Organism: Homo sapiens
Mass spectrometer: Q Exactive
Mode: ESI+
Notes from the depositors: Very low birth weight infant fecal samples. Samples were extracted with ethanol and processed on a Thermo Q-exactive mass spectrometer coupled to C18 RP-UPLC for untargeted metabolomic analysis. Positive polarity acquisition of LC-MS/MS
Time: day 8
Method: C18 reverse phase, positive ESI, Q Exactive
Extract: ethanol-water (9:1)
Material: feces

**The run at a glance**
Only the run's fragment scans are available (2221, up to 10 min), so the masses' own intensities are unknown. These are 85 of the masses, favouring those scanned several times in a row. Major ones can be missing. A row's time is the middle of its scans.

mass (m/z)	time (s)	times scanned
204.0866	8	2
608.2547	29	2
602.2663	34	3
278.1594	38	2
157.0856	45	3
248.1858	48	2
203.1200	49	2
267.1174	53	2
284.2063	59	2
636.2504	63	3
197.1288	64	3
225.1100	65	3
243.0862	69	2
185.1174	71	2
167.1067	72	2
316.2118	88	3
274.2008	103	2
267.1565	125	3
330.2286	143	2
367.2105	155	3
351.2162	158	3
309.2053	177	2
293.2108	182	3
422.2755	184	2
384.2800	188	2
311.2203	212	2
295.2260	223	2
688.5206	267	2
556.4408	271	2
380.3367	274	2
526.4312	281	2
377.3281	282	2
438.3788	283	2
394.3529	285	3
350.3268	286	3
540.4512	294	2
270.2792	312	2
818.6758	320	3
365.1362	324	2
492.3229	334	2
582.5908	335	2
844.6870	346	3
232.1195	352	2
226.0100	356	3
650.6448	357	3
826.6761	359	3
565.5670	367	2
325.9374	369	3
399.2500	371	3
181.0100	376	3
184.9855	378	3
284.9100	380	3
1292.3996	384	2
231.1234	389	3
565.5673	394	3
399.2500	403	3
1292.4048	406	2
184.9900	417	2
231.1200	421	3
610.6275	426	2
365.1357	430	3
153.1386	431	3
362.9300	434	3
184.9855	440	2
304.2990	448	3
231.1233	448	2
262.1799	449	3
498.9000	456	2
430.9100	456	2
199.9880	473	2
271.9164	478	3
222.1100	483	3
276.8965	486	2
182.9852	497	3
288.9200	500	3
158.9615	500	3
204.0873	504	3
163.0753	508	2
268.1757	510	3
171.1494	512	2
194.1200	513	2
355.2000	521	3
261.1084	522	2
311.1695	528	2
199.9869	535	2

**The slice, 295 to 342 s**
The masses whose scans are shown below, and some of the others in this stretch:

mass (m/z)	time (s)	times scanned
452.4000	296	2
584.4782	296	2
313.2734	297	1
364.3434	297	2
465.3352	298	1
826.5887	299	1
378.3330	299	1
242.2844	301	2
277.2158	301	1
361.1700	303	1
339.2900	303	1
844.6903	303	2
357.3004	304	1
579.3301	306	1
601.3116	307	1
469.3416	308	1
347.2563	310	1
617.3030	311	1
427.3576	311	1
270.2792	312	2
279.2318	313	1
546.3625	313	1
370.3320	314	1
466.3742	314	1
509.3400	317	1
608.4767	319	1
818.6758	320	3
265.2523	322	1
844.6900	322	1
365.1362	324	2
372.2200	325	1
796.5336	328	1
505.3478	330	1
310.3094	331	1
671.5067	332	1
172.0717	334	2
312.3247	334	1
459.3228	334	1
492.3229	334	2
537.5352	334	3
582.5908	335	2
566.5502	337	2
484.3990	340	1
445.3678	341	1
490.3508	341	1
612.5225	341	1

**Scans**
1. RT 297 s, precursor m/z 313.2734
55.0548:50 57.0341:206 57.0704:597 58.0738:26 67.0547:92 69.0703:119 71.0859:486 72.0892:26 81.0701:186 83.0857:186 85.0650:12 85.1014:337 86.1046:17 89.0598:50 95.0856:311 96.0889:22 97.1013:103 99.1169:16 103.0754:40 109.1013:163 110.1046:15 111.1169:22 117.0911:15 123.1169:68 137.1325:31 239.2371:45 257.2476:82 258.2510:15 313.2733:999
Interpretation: The ion is C19H37O3+. Estimated probability 1.00. Class: Glycerolipids.
Annotated peaks:
- 55.0548 C4H7+
- 57.0341 C3H5O+
- 57.0704 C4H9+
- 67.0547 C5H7+
- 69.0703 C5H9+
- 71.0859 C5H11+
- 81.0701 C6H9+
- 83.0857 C6H11+
- 85.1014 C6H13+
- 95.0856 C7H11+
- 97.1013 C7H13+
- 103.0754 C5H11O2+
- 109.1013 C8H13+
- 123.1169 C9H15+ loss of C10H22O3
- 137.1325 C10H17+ loss of C9H20O3
- 239.2371 C16H31O+ loss of C3H6O2
- 257.2476 C16H33O2+ loss of C3H4O
- 313.2733 C19H37O3+ (precursor)

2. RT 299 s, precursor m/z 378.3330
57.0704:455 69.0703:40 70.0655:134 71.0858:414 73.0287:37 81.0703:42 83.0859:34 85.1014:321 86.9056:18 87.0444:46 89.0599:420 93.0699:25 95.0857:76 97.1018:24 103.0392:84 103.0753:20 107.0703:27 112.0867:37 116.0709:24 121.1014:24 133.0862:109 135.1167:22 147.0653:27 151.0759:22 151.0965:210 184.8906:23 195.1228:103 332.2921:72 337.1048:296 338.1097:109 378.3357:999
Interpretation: The ion is C22H45NNaO2+. This ion alone may not settle the call. Estimated probability 0.90.
Annotated peaks:
- 57.0704 C4H9+
- 69.0703 C5H9+
- 70.0655 C4H8N+
- 71.0858 C5H11+
- 73.0287 C3H5O2+
- 81.0703 C6H9+
- 83.0859 C6H11+
- 85.1014 C6H13+
- 87.0444 C4H7O2+
- 93.0699 C7H9+
- 95.0857 C7H11+
- 97.1018 C7H13+
- 103.0753 C5H11O2+
- 116.0709 C5H10NO2+
- 121.1014 C9H13+
- 135.1167 C10H15+
- 332.2921 C20H39NNaO+ loss of C2H6O
- 378.3357 C22H45NNaO2+ (precursor)

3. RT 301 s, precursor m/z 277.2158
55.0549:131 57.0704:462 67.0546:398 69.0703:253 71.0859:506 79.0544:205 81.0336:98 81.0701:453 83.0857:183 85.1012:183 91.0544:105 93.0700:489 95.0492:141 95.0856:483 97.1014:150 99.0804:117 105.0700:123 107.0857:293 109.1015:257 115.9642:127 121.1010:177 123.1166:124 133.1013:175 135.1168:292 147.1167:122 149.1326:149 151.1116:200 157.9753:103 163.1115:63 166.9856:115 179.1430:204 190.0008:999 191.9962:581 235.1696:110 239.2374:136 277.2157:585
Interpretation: The ion is C18H29O2+. Estimated probability 1.00.
Annotated peaks:
- 55.0549 C4H7+
- 57.0704 C4H9+
- 67.0546 C5H7+
- 69.0703 C5H9+
- 71.0859 C5H11+
- 79.0544 C6H7+ loss of C12H22O2
- 81.0336 C5H5O+ loss of C13H24O
- 81.0701 C6H9+ loss of C12H20O2
- 83.0857 C6H11+ loss of C12H18O2
- 85.1012 C6H13+ loss of C12H16O2
- 91.0544 C7H7+ loss of C11H22O2
- 93.0700 C7H9+ loss of C11H20O2
- 95.0492 C6H7O+ loss of C12H22O
- 95.0856 C7H11+ loss of C11H18O2
- 97.1014 C7H13+ loss of C11H16O2
- 99.0804 C6H11O+ loss of C12H18O
- 105.0700 C8H9+ loss of C10H20O2
- 107.0857 C8H11+ loss of C10H18O2
- 109.1015 C8H13+ loss of C10H16O2
- 121.1010 C9H13+ loss of C9H16O2
- 123.1166 C9H15+ loss of C9H14O2
- 133.1013 C10H13+ loss of C8H16O2
- 135.1168 C10H15+ loss of C8H14O2
- 147.1167 C11H15+ loss of C7H14O2
- 149.1326 C11H17+ loss of C7H12O2
- 151.1116 C10H15O+ loss of C8H14O
- 163.1115 C11H15O+ loss of C7H14O
- 179.1430 C12H19O+ loss of C6H10O
- 235.1696 C15H23O2+ loss of C3H6
- 277.2157 C18H29O2+ (precursor)

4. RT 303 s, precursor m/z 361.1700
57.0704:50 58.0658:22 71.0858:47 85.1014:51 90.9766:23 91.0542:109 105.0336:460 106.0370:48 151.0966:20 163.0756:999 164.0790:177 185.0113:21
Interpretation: Low-mass fragments fit 91.0542 C7H7+, 85.1014 C6H13+, 57.0704 C4H9+. Formula: undetermined. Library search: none.

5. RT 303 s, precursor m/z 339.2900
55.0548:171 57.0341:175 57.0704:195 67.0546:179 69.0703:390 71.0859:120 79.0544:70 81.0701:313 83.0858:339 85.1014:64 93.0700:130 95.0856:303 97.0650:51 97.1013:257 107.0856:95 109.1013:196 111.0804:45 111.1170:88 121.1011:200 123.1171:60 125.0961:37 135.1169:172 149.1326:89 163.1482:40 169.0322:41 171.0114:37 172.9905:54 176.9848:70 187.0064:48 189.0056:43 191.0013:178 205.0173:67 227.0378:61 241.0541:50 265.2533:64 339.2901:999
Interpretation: The ion is C21H39O3+. Estimated probability 1.00. Class: Glycerolipids.
Annotated peaks:
- 55.0548 C4H7+
- 57.0341 C3H5O+
- 57.0704 C4H9+
- 67.0546 C5H7+
- 69.0703 C5H9+
- 71.0859 C5H11+
- 79.0544 C6H7+
- 81.0701 C6H9+
- 83.0858 C6H11+
- 85.1014 C6H13+
- 93.0700 C7H9+
- 95.0856 C7H11+
- 97.0650 C6H9O+
- 97.1013 C7H13+
- 107.0856 C8H11+
- 109.1013 C8H13+
- 111.0804 C7H11O+
- 111.1170 C8H15+
- 121.1011 C9H13+
- 123.1171 C9H15+
- 125.0961 C8H13O+
- 135.1169 C10H15+
- 149.1326 C11H17+ loss of C10H22O3
- 163.1482 C12H19+ loss of C9H20O3
- 265.2533 C18H33O+ loss of C3H6O2
- 339.2901 C21H39O3+ (precursor)

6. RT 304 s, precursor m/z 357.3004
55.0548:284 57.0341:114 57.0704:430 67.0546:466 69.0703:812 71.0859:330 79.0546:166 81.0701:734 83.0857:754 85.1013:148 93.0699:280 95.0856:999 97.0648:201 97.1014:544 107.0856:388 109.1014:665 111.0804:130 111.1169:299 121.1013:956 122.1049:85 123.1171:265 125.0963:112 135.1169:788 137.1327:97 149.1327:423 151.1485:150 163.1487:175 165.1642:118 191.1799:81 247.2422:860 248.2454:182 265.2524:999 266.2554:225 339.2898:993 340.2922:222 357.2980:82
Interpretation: [M+H]+ of MG 18:1, C21H40O4; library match, given at the level the spectrum supports.
Annotated peaks:
- 55.0548 C4H7+
- 57.0341 C3H5O+
- 57.0704 C4H9+
- 67.0546 C5H7+
- 69.0703 C5H9+
- 71.0859 C5H11+
- 79.0546 C6H7+
- 81.0701 C6H9+
- 83.0857 C6H11+
- 85.1013 C6H13+
- 93.0699 C7H9+
- 95.0856 C7H11+
- 97.0648 C6H9O+
- 97.1014 C7H13+
- 107.0856 C8H11+
- 109.1014 C8H13+
- 111.0804 C7H11O+
- 111.1169 C8H15+
- 121.1013 C9H13+
- 123.1171 C9H15+
- 125.0963 C8H13O+
- 135.1169 C10H15+
- 137.1327 C10H17+
- 149.1327 C11H17+
- 151.1485 C11H19+
- 163.1487 C12H19+
- 165.1642 C12H21+ loss of C9H20O4
- 191.1799 C14H23+
- 247.2422 C18H31+
- 265.2524 C18H33O+ loss of C3H8O3
- 339.2898 C21H39O3+ loss of H2O
- 357.2980 C21H41O4+ (precursor)

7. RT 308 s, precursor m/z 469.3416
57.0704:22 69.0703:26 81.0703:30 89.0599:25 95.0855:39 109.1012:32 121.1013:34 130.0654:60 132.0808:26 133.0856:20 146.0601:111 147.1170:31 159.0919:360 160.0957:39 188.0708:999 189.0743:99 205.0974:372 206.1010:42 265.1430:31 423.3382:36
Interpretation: C29H45N2O3+; most likely C29H44N2O3 as [M+H]+. No structure assigned. Estimated probability 0.98. Class: Carboxylic acids and derivatives.
Annotated peaks:
- 130.0654 C9H8N+
- 146.0601 C9H8NO+
- 159.0919 C10H11N2+
- 188.0708 C11H10NO2+
- 205.0974 C11H13N2O2+

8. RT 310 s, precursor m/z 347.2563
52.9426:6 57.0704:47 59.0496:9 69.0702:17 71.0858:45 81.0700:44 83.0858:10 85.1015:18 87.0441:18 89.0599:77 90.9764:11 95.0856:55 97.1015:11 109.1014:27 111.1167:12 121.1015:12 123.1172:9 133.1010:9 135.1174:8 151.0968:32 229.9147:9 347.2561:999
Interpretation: The ion is C20H36NaO3+. This ion alone may not settle the call. Estimated probability 0.91.
Annotated peaks:
- 57.0704 C4H9+
- 59.0496 C3H7O+
- 69.0702 C5H9+
- 71.0858 C5H11+
- 81.0700 C6H9+
- 83.0858 C6H11+
- 85.1015 C6H13+
- 87.0441 C4H7O2+
- 95.0856 C7H11+
- 97.1015 C7H13+
- 109.1014 C8H13+
- 111.1167 C8H15+
- 121.1015 C9H13+
- 123.1172 C9H15+
- 133.1010 C10H13+
- 135.1174 C10H15+
- 347.2561 C20H36NaO3+ (precursor)

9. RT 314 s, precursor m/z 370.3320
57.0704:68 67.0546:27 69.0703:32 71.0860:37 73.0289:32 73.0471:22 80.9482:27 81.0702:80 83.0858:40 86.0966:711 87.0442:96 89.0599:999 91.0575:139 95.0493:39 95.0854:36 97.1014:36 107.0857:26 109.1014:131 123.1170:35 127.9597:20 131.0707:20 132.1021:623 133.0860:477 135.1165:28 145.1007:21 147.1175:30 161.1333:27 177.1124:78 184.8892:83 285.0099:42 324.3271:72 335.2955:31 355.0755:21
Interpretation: [M+H]+ of C22H43NO3. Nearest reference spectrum Leu-C16:0, CCCCCCCCCCCCCCCC(=O)NC(CC(C)C)C(=O)O; the fit is partial, so an isomer is as likely. Chain isomers are possible.
Annotated peaks:
- 57.0704 C4H9+
- 67.0546 C5H7+
- 69.0703 C5H9+
- 71.0860 C5H11+
- 81.0702 C6H9+
- 83.0858 C6H11+
- 86.0966 C5H12N+
- 95.0854 C7H11+
- 97.1014 C7H13+
- 109.1014 C8H13+
- 123.1170 C9H15+
- 132.1021 C6H14NO2+
- 135.1165 C10H15+
- 147.1175 C11H15+
- 324.3271 C21H42NO+ loss of CH2O2

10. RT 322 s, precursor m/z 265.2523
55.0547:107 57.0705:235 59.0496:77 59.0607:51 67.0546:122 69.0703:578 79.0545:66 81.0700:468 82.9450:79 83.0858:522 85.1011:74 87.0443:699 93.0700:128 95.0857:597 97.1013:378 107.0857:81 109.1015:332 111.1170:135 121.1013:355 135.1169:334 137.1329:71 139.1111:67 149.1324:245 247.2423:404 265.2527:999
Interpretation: The ion is C18H33O+. Estimated probability 1.00.
Annotated peaks:
- 55.0547 C4H7+
- 57.0705 C4H9+
- 59.0496 C3H7O+
- 67.0546 C5H7+ loss of C13H26O
- 69.0703 C5H9+ loss of C13H24O
- 79.0545 C6H7+ loss of C12H26O
- 81.0700 C6H9+ loss of C12H24O
- 83.0858 C6H11+ loss of C12H22O
- 85.1011 C6H13+ loss of C12H20O
- 93.0700 C7H9+ loss of C11H24O
- 95.0857 C7H11+ loss of C11H22O
- 97.1013 C7H13+ loss of C11H20O
- 107.0857 C8H11+ loss of C10H22O
- 109.1015 C8H13+ loss of C10H20O
- 111.1170 C8H15+ loss of C10H18O
- 121.1013 C9H13+ loss of C9H20O
- 135.1169 C10H15+ loss of C8H18O
- 137.1329 C10H17+ loss of C8H16O
- 139.1111 C9H15O+ loss of C9H18
- 149.1324 C11H17+ loss of C7H16O
- 247.2423 C18H31+ loss of H2O
- 265.2527 C18H33O+ (precursor)

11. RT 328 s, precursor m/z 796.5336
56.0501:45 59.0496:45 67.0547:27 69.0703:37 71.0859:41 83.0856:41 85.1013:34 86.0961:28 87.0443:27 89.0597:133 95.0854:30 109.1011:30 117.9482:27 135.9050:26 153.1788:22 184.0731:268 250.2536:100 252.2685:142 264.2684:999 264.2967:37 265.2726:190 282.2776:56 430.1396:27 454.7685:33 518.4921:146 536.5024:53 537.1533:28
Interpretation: Best ion formula, uncertain: C40H79NO12P+. Estimated probability 0.57.
Annotated peaks:
- 56.0501 C3H6N+
- 59.0496 C3H7O+
- 71.0859 C5H11+
- 83.0856 C6H11+
- 89.0597 C4H9O2+
- 184.0731 C5H15NO4P+
- 250.2536 C17H32N+
- 252.2685 C17H34N+
- 264.2684 C18H34N+
- 282.2776 C18H36NO+
- 518.4921 C34H64NO2+
- 536.5024 C34H66NO3+

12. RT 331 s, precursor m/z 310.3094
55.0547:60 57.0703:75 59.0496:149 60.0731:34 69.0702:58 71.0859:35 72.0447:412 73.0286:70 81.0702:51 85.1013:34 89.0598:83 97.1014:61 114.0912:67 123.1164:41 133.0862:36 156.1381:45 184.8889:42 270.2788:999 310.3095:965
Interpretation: Best ion formula, uncertain: C20H40NO+. Estimated probability 0.72.
Annotated peaks:
- 55.0547 C4H7+
- 57.0703 C4H9+
- 59.0496 C3H7O+
- 69.0702 C5H9+
- 72.0447 C3H6NO+
- 81.0702 C6H9+
- 97.1014 C7H13+
- 114.0912 C6H12NO+ loss of C14H28
- 123.1164 C9H15+ loss of C11H25NO
- 156.1381 C9H18NO+ loss of C11H22
- 270.2788 C17H36NO+ loss of C3H4
- 310.3095 C20H40NO+ (precursor)

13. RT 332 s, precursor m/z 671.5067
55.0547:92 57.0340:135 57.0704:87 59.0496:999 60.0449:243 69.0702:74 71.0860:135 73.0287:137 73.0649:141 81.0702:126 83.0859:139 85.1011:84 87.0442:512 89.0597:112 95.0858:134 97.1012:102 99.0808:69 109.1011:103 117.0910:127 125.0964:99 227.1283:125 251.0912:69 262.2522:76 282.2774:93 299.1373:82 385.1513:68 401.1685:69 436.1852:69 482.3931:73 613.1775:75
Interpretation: Low-mass fragments fit 109.1011 C8H13+, 97.1012 C7H13+, 95.0858 C7H11+, 89.0597 C4H9O2+, 87.0442 C4H7O2+, 85.1011 C6H13+, 83.0859 C6H11+, 81.0702 C6H9+, 73.0287 C3H5O2+, 71.0860 C5H11+, 69.0702 C5H9+, 60.0449 C2H6NO+, 59.0496 C3H7O+, 57.0704 C4H9+, 57.0340 C3H5O+, 55.0547 C4H7+. Formula: undetermined. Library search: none.

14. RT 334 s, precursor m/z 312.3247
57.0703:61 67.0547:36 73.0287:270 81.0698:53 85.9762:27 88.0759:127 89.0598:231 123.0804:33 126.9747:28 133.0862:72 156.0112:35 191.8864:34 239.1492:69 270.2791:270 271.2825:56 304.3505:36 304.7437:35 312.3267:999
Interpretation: Best ion formula, uncertain: C20H42NO+.

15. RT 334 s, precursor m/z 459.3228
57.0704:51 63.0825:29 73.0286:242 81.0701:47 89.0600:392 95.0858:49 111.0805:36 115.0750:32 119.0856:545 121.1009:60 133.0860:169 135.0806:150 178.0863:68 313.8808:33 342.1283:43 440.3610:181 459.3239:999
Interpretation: Low-mass fragments fit 121.1009 C9H13+, 119.0856 C9H11+, 95.0858 C7H11+, 89.0600 C4H9O2+, 81.0701 C6H9+, 73.0286 C3H5O2+, 57.0704 C4H9+. Formula candidates: C25H48O5P+ 0.23. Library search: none.

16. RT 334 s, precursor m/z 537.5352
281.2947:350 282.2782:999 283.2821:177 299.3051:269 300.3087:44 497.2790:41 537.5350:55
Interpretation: Tentatively N-[2-(hexadecanoylamino)ethyl]hexadecanamide, CCCCCCCCCCCCCCCC(=O)NCCNC(=O)CCCCCCCCCCCCCCC or a related isomer (C34H68N2O2, [M+H]+). Estimated probability 0.68.
Annotated peaks:
- 281.2947 C18H37N2+
- 282.2782 C18H36NO+
- 299.3051 C18H39N2O+
- 537.5350 C34H69N2O2+ (precursor)

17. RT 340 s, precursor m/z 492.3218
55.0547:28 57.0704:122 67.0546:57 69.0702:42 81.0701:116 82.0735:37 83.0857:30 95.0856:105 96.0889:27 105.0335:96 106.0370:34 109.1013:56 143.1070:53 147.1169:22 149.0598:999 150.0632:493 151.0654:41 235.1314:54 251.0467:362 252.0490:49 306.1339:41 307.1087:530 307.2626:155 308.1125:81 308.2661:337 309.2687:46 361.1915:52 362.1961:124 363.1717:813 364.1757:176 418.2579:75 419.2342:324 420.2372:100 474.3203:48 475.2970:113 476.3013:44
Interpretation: Best ion formula, uncertain: C28H47NO4P+. Estimated probability 0.50.
Annotated peaks:
- 57.0704 C4H9+
- 67.0546 C5H7+
- 69.0702 C5H9+
- 81.0701 C6H9+
- 95.0856 C7H11+
- 105.0335 C7H5O+
- 109.1013 C8H13+
- 251.0467 C12H12O4P+
- 307.1087 C16H20O4P+ loss of C12H27N
- 361.1915 C21H30O3P+ loss of C7H17NO
- 363.1717 C20H28O4P+ loss of C8H19N
- 419.2342 C24H36O4P+ loss of C4H11N
- 475.2970 C28H44O4P+ loss of NH3
Candidates for C28H43O4P [M+NH4]+, with the chance of each:
- bis(2,4-ditert-butylphenyl) hydrogen phosphate, CC(C)(C)c1ccc(OP(=O)(O)Oc2ccc(C(C)(C)C)cc2C(C)(C)C)c(C(C)(C)C)c1: 0.22
- something else: 0.78

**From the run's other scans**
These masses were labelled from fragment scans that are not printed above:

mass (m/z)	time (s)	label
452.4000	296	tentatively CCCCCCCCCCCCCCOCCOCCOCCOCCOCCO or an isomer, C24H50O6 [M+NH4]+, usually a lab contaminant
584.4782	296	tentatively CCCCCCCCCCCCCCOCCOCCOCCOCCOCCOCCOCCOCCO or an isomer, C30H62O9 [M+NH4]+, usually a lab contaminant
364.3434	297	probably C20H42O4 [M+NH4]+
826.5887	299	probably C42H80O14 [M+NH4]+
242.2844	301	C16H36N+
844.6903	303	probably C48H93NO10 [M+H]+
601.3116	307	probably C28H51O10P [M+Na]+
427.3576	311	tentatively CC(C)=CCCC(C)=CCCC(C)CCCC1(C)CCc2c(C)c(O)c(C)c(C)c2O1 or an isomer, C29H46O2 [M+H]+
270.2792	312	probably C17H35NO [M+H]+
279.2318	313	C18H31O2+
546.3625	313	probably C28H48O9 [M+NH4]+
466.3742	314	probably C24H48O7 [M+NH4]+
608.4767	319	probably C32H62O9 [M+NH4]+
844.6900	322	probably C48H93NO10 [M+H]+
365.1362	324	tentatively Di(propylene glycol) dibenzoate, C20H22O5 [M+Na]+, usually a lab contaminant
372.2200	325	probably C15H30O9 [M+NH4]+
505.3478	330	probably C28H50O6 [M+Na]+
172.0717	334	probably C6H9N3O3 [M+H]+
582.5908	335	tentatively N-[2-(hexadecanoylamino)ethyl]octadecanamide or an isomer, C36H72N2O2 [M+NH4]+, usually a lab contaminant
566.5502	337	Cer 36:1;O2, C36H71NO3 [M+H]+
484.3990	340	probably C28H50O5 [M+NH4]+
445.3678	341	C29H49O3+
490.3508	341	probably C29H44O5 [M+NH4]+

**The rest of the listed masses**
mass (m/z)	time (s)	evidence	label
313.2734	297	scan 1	C19H37O3+
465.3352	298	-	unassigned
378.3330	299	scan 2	probably C22H45NNaO2+
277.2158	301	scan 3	C18H29O2+
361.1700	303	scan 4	unassigned
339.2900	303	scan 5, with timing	probably [M+H-H2O]+ of the molecule that gives 357.3004 (putatively MG 18:1)
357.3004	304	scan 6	putatively MG 18:1, C21H40O4 [M+H]+
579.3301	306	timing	probably [M+H]+ of the molecule that gives 601.3116 (C28H51O10P)
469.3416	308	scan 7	probably C29H44N2O3 [M+H]+
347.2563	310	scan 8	probably C20H36NaO3+
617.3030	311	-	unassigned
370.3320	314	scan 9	tentatively Leu-C16:0 or an isomer, C22H43NO3 [M+H]+
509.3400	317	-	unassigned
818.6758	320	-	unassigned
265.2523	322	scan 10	C18H33O+
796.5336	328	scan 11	tentatively C40H79NO12P+
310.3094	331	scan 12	tentatively C20H40NO+
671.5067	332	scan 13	unassigned
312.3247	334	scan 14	tentatively C20H42NO+
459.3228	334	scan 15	unassigned
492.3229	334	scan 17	tentatively C28H47NO4P+
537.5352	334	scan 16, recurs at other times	tentatively N-[2-(hexadecanoylamino)ethyl]hexadecanamide or an isomer, C34H68N2O2 [M+H]+, usually a lab contaminant (perhaps background, or a peak's tail)
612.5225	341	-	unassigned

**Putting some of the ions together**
- At 304 s, 2 masses probably come from one molecule, putatively MG 18:1 (C21H40O4): 357.3004 [M+H]+ and 339.2900 [M+H-H2O]+.
- At 307 s, 2 masses probably come from one molecule, C28H51O10P: 601.3116 [M+Na]+ and 579.3301 [M+H]+.